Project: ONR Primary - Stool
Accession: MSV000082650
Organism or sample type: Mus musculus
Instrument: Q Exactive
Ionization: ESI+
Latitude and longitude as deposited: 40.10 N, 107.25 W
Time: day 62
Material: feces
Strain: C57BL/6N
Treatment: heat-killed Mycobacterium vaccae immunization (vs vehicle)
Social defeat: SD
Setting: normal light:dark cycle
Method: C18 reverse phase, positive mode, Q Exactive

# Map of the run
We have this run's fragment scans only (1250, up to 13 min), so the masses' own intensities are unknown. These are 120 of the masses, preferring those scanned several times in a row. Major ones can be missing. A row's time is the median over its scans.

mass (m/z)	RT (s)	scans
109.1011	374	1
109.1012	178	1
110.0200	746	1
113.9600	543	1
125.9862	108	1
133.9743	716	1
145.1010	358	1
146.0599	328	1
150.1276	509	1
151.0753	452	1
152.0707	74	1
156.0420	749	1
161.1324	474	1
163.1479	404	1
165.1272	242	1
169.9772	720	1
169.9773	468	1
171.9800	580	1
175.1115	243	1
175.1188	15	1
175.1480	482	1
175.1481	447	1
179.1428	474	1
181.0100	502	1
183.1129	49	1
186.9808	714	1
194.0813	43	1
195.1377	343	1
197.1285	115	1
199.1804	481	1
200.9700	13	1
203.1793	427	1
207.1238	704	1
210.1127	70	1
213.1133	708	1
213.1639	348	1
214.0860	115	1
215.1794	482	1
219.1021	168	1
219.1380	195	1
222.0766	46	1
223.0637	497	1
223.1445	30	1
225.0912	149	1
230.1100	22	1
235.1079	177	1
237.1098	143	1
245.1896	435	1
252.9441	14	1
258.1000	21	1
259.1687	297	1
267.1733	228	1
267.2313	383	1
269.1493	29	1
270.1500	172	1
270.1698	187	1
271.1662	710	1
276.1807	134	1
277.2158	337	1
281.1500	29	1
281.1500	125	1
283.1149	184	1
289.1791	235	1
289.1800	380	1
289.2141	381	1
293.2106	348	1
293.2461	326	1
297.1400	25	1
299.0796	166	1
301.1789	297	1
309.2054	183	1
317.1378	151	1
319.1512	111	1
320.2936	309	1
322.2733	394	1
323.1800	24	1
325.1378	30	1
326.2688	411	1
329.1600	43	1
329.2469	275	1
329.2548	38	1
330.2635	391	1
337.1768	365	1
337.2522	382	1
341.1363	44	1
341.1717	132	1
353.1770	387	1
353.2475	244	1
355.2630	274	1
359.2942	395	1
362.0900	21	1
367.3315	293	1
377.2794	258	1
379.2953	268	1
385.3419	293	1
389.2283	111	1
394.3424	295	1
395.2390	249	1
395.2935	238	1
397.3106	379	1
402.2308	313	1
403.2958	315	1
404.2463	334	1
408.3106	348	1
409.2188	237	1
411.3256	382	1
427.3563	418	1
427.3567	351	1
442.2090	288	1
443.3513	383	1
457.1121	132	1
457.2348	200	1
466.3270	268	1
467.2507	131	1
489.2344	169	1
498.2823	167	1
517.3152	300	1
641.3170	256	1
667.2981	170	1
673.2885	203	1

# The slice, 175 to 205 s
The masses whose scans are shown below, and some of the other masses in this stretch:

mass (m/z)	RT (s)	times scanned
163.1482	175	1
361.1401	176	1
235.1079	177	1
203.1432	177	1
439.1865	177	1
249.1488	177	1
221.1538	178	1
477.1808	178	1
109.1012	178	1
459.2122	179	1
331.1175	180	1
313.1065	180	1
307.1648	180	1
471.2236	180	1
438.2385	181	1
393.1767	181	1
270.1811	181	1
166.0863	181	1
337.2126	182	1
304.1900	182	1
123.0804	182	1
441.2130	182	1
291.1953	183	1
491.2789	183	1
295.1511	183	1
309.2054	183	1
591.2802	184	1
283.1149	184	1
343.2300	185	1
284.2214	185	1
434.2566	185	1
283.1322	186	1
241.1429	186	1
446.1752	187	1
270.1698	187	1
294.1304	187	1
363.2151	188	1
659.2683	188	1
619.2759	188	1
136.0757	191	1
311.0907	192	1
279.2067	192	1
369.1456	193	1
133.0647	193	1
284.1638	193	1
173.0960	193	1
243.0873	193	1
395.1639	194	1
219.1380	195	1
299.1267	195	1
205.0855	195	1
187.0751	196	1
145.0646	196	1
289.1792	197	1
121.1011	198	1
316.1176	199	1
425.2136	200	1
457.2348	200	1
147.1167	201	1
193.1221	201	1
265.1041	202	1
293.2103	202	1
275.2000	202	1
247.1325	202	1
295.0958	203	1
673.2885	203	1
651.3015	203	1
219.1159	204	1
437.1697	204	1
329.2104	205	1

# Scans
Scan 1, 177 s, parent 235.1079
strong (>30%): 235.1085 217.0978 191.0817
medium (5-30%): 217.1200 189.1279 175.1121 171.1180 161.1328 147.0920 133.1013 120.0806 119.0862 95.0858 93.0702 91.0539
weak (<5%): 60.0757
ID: Likely formula C12H14N2O3 ([M+H]+, ion C12H15N2O3+). Estimated probability 0.94.
Chance of each structure for C12H14N2O3 [M+H]+:
- 4-(2-hydroxyethyl)-6,7-dimethyl-1H-quinoxaline-2,3-dione, Cc1cc2[nH]c(=O)c(=O)n(CCO)c2cc1C 0.29
- not listed 0.71
Peak assignments:
- 91.0539 = C7H7+
- 93.0702 = C7H9+
- 95.0858 = C7H11+
- 119.0862 = C9H11+
- 120.0806 = C8H10N+
- 133.1013 = C10H13+
- 147.0920 = C9H11N2+
- 191.0817 = C10H11N2O2+
- 217.0978 = C12H13N2O2+
- 235.1085 = precursor

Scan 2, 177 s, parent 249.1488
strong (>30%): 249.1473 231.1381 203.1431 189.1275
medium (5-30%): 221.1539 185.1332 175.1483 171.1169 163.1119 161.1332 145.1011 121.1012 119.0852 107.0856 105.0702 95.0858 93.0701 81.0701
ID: Ion formula C15H21O3+; adduct and structure open. Estimated probability 1.00.
Peak assignments:
- 81.0701 = C6H9+
- 93.0701 = C7H9+
- 95.0858 = C7H11+
- 105.0702 = C8H9+
- 107.0856 = C8H11+
- 119.0852 = C9H11+
- 121.1012 = C9H13+
- 145.1011 = C11H13+
- 161.1332 = C12H17+
- 163.1119 = C11H15O+
- 171.1169 = C13H15+
- 175.1483 = C13H19+
- 185.1332 = C14H17+
- 189.1275 = C13H17O+
- 203.1431 = C14H19O+
- 221.1539 = C14H21O2+
- 231.1381 = C15H19O2+
- 249.1473 = precursor

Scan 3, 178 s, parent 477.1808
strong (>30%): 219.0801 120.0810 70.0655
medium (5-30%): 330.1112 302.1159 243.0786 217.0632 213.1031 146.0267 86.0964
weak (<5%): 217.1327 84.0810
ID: Fragments with one fitting formula: 120.0810 C8H10N+, 86.0964 C5H12N+, 70.0655 C4H8N+.

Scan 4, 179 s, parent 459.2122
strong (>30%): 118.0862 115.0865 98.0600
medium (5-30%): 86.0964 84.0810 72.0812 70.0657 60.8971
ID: Ranked ion formulas (unconfirmed): C24H31N2O7+ 0.73. The first would be C24H30N2O7 as [M+H]+. If C24H31N2O7+: fragment formulas: 118.0862 C5H12NO2+, 115.0865 C5H11N2O+, 98.0600 C5H8NO+, 86.0964 C5H12N+, 84.0810 C5H10N+, 72.0812 C4H10N+, 70.0657 C4H8N+.

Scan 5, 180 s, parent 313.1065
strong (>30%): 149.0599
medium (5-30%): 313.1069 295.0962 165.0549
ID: Ion formula C18H17O5+; adduct and structure open. Estimated probability 1.00.
Peak assignments:
- 149.0599 = C9H9O2+
- 165.0549 = C9H9O3+
- 295.0962 = C18H15O4+
- 313.1069 = precursor

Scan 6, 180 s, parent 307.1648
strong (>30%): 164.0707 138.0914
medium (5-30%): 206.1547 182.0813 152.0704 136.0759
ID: Ion formula C16H23N2O4+; adduct and structure open. Estimated probability 0.99.
Peak assignments:
- 136.0759 = C8H10NO+
- 138.0914 = C8H12NO+
- 152.0704 = C8H10NO2+
- 164.0707 = C9H10NO2+
- 182.0813 = C9H12NO3+
- 206.1547 = C13H20NO+

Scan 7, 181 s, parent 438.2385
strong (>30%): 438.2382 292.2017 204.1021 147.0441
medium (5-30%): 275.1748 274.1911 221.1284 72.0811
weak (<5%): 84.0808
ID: C25H31N3O4, [M+H]+: Dicoumaroyl Spermidine or an isomer (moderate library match). O=C(C=Cc1ccc(O)cc1)NCCCCNCCCNC(=O)C=Cc1ccc(O)cc1. Belongs to Benzenoids / Benzene and substituted derivatives.
Peak assignments:
- 72.0811 = C4H10N+
- 147.0441 = C9H7O2+
- 204.1021 = C12H14NO2+
- 221.1284 = C12H17N2O2+
- 274.1911 = C16H24N3O+
- 275.1748 = C16H23N2O2+
- 292.2017 = C16H26N3O2+
- 438.2382 = precursor

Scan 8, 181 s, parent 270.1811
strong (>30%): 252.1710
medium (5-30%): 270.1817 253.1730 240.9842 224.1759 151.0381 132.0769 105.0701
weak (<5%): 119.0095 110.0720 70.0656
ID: Likely formula C13H23N3O3 ([M+H]+, ion C13H24N3O3+). Estimated probability 0.84.
Peak assignments:
- 70.0656 = C4H8N+
- 105.0701 = C8H9+
- 110.0720 = C5H8N3+
- 132.0769 = C4H10N3O2+
- 224.1759 = C12H22N3O+
- 252.1710 = C13H22N3O2+
- 270.1817 = precursor

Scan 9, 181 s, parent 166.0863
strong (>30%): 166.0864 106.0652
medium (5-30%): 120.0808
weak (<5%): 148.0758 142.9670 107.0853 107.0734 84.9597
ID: Ion formula C9H12NO2+; adduct and structure open. Estimated probability 1.00.
Peak assignments:
- 106.0652 = C7H8N+
- 107.0734 = C7H9N+•
- 107.0853 = C8H11+
- 120.0808 = C8H10N+
- 148.0758 = C9H10NO+
- 166.0864 = precursor

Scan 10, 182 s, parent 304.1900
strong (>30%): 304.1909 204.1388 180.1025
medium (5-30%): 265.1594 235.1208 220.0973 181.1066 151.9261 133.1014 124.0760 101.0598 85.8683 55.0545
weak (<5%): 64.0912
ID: Tentative composition C18H26NO3+. Estimated probability 0.76.
Peak assignments:
- 55.0545 = C4H7+
- 101.0598 = C5H9O2+
- 124.0760 = C7H10NO+
- 133.1014 = C10H13+
- 180.1025 = C10H14NO2+
- 204.1388 = C13H18NO+
- 220.0973 = C12H14NO3+
- 235.1208 = C13H17NO3+•
- 304.1909 = precursor

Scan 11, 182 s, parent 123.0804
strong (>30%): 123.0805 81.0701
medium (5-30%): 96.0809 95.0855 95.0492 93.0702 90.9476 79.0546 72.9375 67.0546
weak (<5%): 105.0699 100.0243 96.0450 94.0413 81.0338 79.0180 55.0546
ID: Ion formula C8H11O+; adduct and structure open. Estimated probability 1.00.
Peak assignments:
- 55.0546 = C4H7+
- 67.0546 = C5H7+
- 79.0180 = C5H3O+
- 79.0546 = C6H7+
- 81.0338 = C5H5O+
- 81.0701 = C6H9+
- 93.0702 = C7H9+
- 95.0492 = C6H7O+
- 95.0855 = C7H11+
- 105.0699 = C8H9+
- 123.0805 = precursor

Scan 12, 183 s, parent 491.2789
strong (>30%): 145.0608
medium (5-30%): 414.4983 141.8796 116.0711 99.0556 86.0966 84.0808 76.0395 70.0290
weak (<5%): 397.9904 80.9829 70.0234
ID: Fragments with one fitting formula: 145.0608 C5H9N2O3+, 116.0711 C5H10NO2+, 99.0556 C4H7N2O+, 86.0966 C5H12N+, 84.0808 C5H10N+, 76.0395 C2H6NO2+, 70.0290 C3H4NO+.

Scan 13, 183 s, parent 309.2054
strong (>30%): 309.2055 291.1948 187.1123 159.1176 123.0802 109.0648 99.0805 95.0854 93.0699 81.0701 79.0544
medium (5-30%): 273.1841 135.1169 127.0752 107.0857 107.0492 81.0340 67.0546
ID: Ion formula C18H29O4+; adduct and structure open. Estimated probability 1.00.
Peak assignments:
- 67.0546 = C5H7+
- 79.0544 = C6H7+
- 81.0340 = C5H5O+
- 81.0701 = C6H9+
- 93.0699 = C7H9+
- 95.0854 = C7H11+
- 99.0805 = C6H11O+
- 107.0492 = C7H7O+
- 107.0857 = C8H11+
- 109.0648 = C7H9O+
- 123.0802 = C8H11O+
- 127.0752 = C7H11O2+
- 135.1169 = C10H15+
- 159.1176 = C12H15+
- 273.1841 = C18H25O2+
- 291.1948 = C18H27O3+
- 309.2055 = precursor

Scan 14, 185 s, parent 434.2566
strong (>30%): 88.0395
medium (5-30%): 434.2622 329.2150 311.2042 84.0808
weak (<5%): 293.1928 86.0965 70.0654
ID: Ranked ion formulas (unconfirmed): C21H40NO6S+ 0.85. The first would be C21H39NO6S as [M+H]+. If C21H40NO6S+: fragment formulas: 329.2150 C18H33O3S+, 311.2042 C18H31O2S+, 293.1928 C18H29OS+, 88.0395 C3H6NO2+, 86.0965 C5H12N+, 84.0808 C5H10N+, 70.0654 C4H8N+.

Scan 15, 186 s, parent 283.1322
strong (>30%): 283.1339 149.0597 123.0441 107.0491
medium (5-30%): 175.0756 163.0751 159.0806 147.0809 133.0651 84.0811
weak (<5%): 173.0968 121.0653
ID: Ion formula C18H19O3+; adduct and structure open. Estimated probability 0.99.
Peak assignments:
- 107.0491 = C7H7O+
- 121.0653 = C8H9O+
- 123.0441 = C7H7O2+
- 133.0651 = C9H9O+
- 147.0809 = C10H11O+
- 149.0597 = C9H9O2+
- 159.0806 = C11H11O+
- 163.0751 = C10H11O2+
- 173.0968 = C12H13O+
- 175.0756 = C11H11O2+
- 283.1339 = precursor

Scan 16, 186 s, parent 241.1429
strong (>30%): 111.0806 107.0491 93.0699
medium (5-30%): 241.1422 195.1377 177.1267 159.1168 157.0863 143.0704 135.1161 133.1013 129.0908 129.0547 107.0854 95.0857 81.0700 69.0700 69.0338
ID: Level 4: C13H21O4+.
Peak assignments:
- 69.0338 = C4H5O+
- 69.0700 = C5H9+
- 81.0700 = C6H9+
- 93.0699 = C7H9+
- 95.0857 = C7H11+
- 107.0491 = C7H7O+
- 107.0854 = C8H11+
- 111.0806 = C7H11O+
- 129.0547 = C6H9O3+
- 129.0908 = C7H13O2+
- 133.1013 = C10H13+
- 135.1161 = C10H15+
- 143.0704 = C7H11O3+
- 157.0863 = C8H13O3+
- 159.1168 = C12H15+
- 177.1267 = C12H17O+
- 195.1377 = C12H19O2+
- 241.1422 = precursor

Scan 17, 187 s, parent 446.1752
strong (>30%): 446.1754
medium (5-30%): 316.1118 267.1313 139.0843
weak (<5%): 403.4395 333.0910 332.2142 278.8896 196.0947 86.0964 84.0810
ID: Fragments with one fitting formula: 86.0964 C5H12N+, 84.0810 C5H10N+.

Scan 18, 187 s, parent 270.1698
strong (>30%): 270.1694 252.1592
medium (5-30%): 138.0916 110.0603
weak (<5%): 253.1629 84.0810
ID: Ion formula C14H24NO4+; adduct and structure open. Estimated probability 1.00.
Chance of each structure for C14H23NO4 [M+H]+:
- O=C(O)CCCCCCCC(=O)C=CC=NCCO 0.13
- CCCCCCCC(O)=C1C(=O)C(CCO)N=C1O (in silico) 0.03
- not listed 0.84
Peak assignments:
- 84.0810 = C5H10N+
- 110.0603 = C6H8NO+
- 138.0916 = C8H12NO+
- 252.1592 = C14H22NO3+
- 270.1694 = precursor

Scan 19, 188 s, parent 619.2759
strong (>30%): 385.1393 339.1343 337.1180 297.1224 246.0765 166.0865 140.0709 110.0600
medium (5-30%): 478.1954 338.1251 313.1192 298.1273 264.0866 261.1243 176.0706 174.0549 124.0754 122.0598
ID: Likely formula C33H38N4O8 ([M+H]+, ion C33H39N4O8+). Estimated probability 0.91. Likely class: Tetrapyrroles and derivatives.
Peak assignments:
- 110.0600 = C6H8NO+
- 122.0598 = C7H8NO+
- 124.0754 = C7H10NO+
- 140.0709 = C7H10NO2+
- 166.0865 = C9H12NO2+
- 174.0549 = C10H8NO2+
- 176.0706 = C10H10NO2+
- 246.0765 = C13H12NO4+
- 261.1243 = C14H17N2O3+
- 264.0866 = C13H14NO5+
- 297.1224 = C17H17N2O3+
- 313.1192 = C17H17N2O4+
- 337.1180 = C19H17N2O4+
- 338.1251 = C16H20NO7+
- 339.1343 = C19H19N2O4+
- 385.1393 = C20H21N2O6+
- 478.1954 = C26H28N3O6+

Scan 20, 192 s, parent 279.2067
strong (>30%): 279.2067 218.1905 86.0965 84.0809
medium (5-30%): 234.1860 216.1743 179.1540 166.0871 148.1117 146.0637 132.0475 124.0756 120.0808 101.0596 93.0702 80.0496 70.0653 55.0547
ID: Tentative composition C16H27N2O2+. This scan alone may not settle the call. Estimated probability 0.90.
Peak assignments:
- 55.0547 = C4H7+
- 70.0653 = C4H8N+
- 80.0496 = C5H6N+
- 84.0809 = C5H10N+
- 86.0965 = C5H12N+
- 93.0702 = C7H9+
- 101.0596 = C5H9O2+
- 120.0808 = C8H10N+
- 124.0756 = C7H10NO+
- 148.1117 = C10H14N+
- 166.0871 = C9H12NO2+
- 179.1540 = C11H19N2+
- 216.1743 = C15H22N+
- 218.1905 = C15H24N+
- 234.1860 = C15H24NO+
- 279.2067 = precursor

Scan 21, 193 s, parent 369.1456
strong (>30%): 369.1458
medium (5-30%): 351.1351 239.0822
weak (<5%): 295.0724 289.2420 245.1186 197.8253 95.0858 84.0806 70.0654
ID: Ranked ion formulas (unconfirmed): C20H21N2O5+ 0.28. Neutral losses: H2O to 351.1351. Fragments with one fitting formula: 95.0858 C7H11+, 84.0806 C5H10N+, 70.0654 C4H8N+.

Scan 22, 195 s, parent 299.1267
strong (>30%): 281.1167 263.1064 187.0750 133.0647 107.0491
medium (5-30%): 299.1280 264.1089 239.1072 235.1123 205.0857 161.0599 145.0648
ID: Neutral formula C18H18O4 ([M+H]+); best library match Enterolactone, SMILES O=C1OCC(Cc2cccc(O)c2)C1Cc1cccc(O)c1. No standard was run, so an isomer is possible. Belongs to Lignans, neolignans and related compounds / Furanoid lignans.
Peak assignments:
- 107.0491 = C7H7O+ (piece *Cc1cccc(O)c1)
- 133.0647 = C9H9O+
- 145.0648 = C10H9O+
- 161.0599 = C10H9O2+
- 187.0750 = C12H11O2+
- 205.0857 = C12H13O3+
- 235.1123 = C17H15O+
- 239.1072 = C16H15O2+
- 263.1064 = C18H15O2+
- 281.1167 = C18H17O3+
- 299.1280 = precursor

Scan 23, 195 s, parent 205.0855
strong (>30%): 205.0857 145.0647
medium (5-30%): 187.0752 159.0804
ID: Ion formula C12H13O3+; adduct and structure open. Estimated probability 1.00.
Peak assignments:
- 145.0647 = C10H9O+
- 159.0804 = C11H11O+
- 187.0752 = C12H11O2+
- 205.0857 = precursor

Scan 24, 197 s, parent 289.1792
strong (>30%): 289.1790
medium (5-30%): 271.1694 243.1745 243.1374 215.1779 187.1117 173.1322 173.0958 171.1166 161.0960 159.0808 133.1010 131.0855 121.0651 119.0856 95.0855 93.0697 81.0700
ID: Ion formula C18H25O3+; adduct and structure open. Estimated probability 0.99.
Chance of each structure for C18H24O3 [M+H]+:
- CC(C=CC1(O)C(C)=C(C2CC2)C(=O)CC1(C)C)=CC=O 0.09
- Hynapene B, CC1=C(C=CC=CC(=O)O)C2C(C)CC(C)CC2CC1=O 0.05
- CCC1=C(CC)C(=O)C(C=C2OC(=O)C(CC)=C2CC)C1 0.04
- not listed 0.82
Peak assignments:
- 81.0700 = C6H9+
- 93.0697 = C7H9+
- 95.0855 = C7H11+
- 119.0856 = C9H11+
- 121.0651 = C8H9O+
- 131.0855 = C10H11+
- 133.1010 = C10H13+
- 159.0808 = C11H11O+
- 161.0960 = C11H13O+
- 171.1166 = C13H15+
- 173.0958 = C12H13O+
- 173.1322 = C13H17+
- 187.1117 = C13H15O+
- 243.1374 = C16H19O2+
- 243.1745 = C17H23O+
- 271.1694 = C18H23O2+
- 289.1790 = precursor

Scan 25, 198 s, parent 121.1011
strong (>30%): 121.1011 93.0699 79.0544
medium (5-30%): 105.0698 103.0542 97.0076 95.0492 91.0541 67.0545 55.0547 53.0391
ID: Ion formula C9H13+; adduct and structure open. Estimated probability 1.00.
Peak assignments:
- 53.0391 = C4H5+
- 55.0547 = C4H7+
- 67.0545 = C5H7+
- 79.0544 = C6H7+
- 91.0541 = C7H7+
- 93.0699 = C7H9+
- 105.0698 = C8H9+
- 121.1011 = precursor

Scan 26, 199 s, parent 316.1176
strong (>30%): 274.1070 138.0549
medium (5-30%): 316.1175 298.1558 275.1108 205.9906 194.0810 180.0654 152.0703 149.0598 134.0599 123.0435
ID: Likely formula C17H17NO5 ([M+H]+, ion C17H18NO5+). Estimated probability 0.77.
Peak assignments:
- 123.0435 = C7H7O2+
- 134.0599 = C8H8NO+
- 138.0549 = C7H8NO2+
- 149.0598 = C9H9O2+
- 152.0703 = C8H10NO2+
- 180.0654 = C9H10NO3+
- 194.0810 = C10H12NO3+
- 274.1070 = C15H16NO4+
- 316.1175 = precursor

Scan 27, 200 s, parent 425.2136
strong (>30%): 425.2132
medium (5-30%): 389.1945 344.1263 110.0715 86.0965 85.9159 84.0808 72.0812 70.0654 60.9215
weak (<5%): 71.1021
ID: Tentative composition C18H29N6O6+. This spectrum alone may not be enough to confirm it. Estimated probability 0.68.
Chance of each structure for C18H28N6O6 [M+H]+:
- Ser-Arg-Tyr, NC(N)=NCCCC(NC(=O)C(N)CO)C(=O)NC(Cc1ccc(O)cc1)C(=O)O 0.22
- not listed 0.78
Peak assignments:
- 70.0654 = C4H8N+
- 72.0812 = C4H10N+
- 84.0808 = C5H10N+
- 86.0965 = C5H12N+
- 110.0715 = C5H8N3+
- 389.1945 = C18H25N6O4+
- 425.2132 = precursor

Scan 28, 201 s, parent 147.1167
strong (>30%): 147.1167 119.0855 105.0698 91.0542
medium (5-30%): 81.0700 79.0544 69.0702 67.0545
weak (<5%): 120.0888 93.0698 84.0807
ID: Ion formula C11H15+; adduct and structure open. Estimated probability 1.00.
Peak assignments:
- 67.0545 = C5H7+
- 69.0702 = C5H9+
- 79.0544 = C6H7+
- 81.0700 = C6H9+
- 91.0542 = C7H7+
- 93.0698 = C7H9+
- 105.0698 = C8H9+
- 119.0855 = C9H11+
- 147.1167 = precursor

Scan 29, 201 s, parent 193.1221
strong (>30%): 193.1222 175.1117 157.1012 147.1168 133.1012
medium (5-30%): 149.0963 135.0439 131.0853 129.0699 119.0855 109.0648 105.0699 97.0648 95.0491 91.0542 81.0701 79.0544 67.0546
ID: Ion formula C12H17O2+; adduct and structure open. Estimated probability 1.00.
Peak assignments:
- 67.0546 = C5H7+
- 79.0544 = C6H7+
- 81.0701 = C6H9+
- 91.0542 = C7H7+
- 95.0491 = C6H7O+
- 97.0648 = C6H9O+
- 105.0699 = C8H9+
- 109.0648 = C7H9O+
- 119.0855 = C9H11+
- 129.0699 = C10H9+
- 131.0853 = C10H11+
- 133.1012 = C10H13+
- 135.0439 = C8H7O2+
- 147.1168 = C11H15+
- 149.0963 = C10H13O+
- 157.1012 = C12H13+
- 175.1117 = C12H15O+
- 193.1222 = precursor

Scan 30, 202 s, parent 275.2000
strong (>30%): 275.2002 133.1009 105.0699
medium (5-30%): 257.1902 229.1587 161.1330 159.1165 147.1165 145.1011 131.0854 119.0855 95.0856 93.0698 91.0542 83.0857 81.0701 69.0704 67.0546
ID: Ion formula C18H27O2+; adduct and structure open. Estimated probability 1.00. Likely class: Fatty Acyls.
Peak assignments:
- 67.0546 = C5H7+
- 69.0704 = C5H9+
- 81.0701 = C6H9+
- 83.0857 = C6H11+
- 91.0542 = C7H7+
- 93.0698 = C7H9+
- 95.0856 = C7H11+
- 105.0699 = C8H9+
- 119.0855 = C9H11+
- 131.0854 = C10H11+
- 133.1009 = C10H13+
- 145.1011 = C11H13+
- 147.1165 = C11H15+
- 159.1165 = C12H15+
- 161.1330 = C12H17+
- 229.1587 = C16H21O+
- 257.1902 = C18H25O+
- 275.2002 = precursor

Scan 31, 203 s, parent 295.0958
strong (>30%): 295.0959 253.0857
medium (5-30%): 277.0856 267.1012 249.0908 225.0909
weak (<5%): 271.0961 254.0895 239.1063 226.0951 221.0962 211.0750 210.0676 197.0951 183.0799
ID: Ion formula C18H15O4+; adduct and structure open. Estimated probability 1.00.
Peak assignments:
- 183.0799 = C13H11O+
- 197.0951 = C14H13O+
- 211.0750 = C14H11O2+
- 221.0962 = C16H13O+
- 225.0909 = C15H13O2+
- 239.1063 = C16H15O2+
- 249.0908 = C17H13O2+
- 253.0857 = C16H13O3+
- 267.1012 = C17H15O3+
- 277.0856 = C18H13O3+
- 295.0959 = precursor

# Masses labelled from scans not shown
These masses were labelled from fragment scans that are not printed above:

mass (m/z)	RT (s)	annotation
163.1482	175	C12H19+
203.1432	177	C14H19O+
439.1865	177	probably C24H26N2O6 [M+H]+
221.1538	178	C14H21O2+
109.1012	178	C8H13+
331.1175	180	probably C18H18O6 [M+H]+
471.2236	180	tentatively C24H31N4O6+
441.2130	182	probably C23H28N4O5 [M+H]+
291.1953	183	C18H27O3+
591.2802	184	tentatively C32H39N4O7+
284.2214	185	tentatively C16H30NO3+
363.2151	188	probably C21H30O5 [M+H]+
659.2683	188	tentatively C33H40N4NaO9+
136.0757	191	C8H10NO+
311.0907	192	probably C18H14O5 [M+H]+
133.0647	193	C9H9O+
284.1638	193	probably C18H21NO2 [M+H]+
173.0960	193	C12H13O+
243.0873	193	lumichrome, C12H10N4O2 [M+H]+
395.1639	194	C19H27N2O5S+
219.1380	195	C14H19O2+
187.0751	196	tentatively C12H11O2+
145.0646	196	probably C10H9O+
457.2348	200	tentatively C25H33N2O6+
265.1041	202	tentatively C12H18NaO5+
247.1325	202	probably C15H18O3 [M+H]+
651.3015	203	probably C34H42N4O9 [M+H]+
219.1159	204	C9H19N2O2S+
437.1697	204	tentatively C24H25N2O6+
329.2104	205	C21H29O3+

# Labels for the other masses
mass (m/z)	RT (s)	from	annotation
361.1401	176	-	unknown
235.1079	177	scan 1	probably C12H14N2O3 [M+H]+
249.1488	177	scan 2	C15H21O3+
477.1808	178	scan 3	unknown
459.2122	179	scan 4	unknown
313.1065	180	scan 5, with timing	probably [M+H-H2O]+ of the molecule that gives 331.1175 (C18H18O6)
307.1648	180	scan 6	C16H23N2O4+
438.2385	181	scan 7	tentatively Dicoumaroyl Spermidine or an isomer, C25H31N3O4 [M+H]+
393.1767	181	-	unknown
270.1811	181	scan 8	probably C13H23N3O3 [M+H]+
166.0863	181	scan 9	C9H12NO2+
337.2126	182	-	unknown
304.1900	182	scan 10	tentatively C18H26NO3+
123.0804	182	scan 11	C8H11O+
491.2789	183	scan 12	unknown
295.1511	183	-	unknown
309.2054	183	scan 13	C18H29O4+
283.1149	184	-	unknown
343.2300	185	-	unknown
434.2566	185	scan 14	unknown
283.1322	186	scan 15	C18H19O3+
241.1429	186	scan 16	C13H21O4+
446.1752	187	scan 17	unknown
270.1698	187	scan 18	C14H24NO4+
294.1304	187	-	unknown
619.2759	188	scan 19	probably C33H38N4O8 [M+H]+
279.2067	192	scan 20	tentatively C16H27N2O2+
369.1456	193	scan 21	unknown
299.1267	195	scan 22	putatively Enterolactone, C18H18O4 [M+H]+
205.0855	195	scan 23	C12H13O3+
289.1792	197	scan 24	C18H25O3+
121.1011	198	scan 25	C9H13+
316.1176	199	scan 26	probably C17H17NO5 [M+H]+
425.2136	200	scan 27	tentatively C18H29N6O6+
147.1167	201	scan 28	C11H15+
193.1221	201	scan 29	C12H17O2+
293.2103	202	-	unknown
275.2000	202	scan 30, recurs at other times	C18H27O2+ (perhaps background, or a peak's tail)
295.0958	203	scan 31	C18H15O4+
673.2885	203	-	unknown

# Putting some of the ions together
- At 180 s, 2 masses probably come from one molecule, C18H18O6: 331.1175 [M+H]+ and 313.1065 [M+H-H2O]+.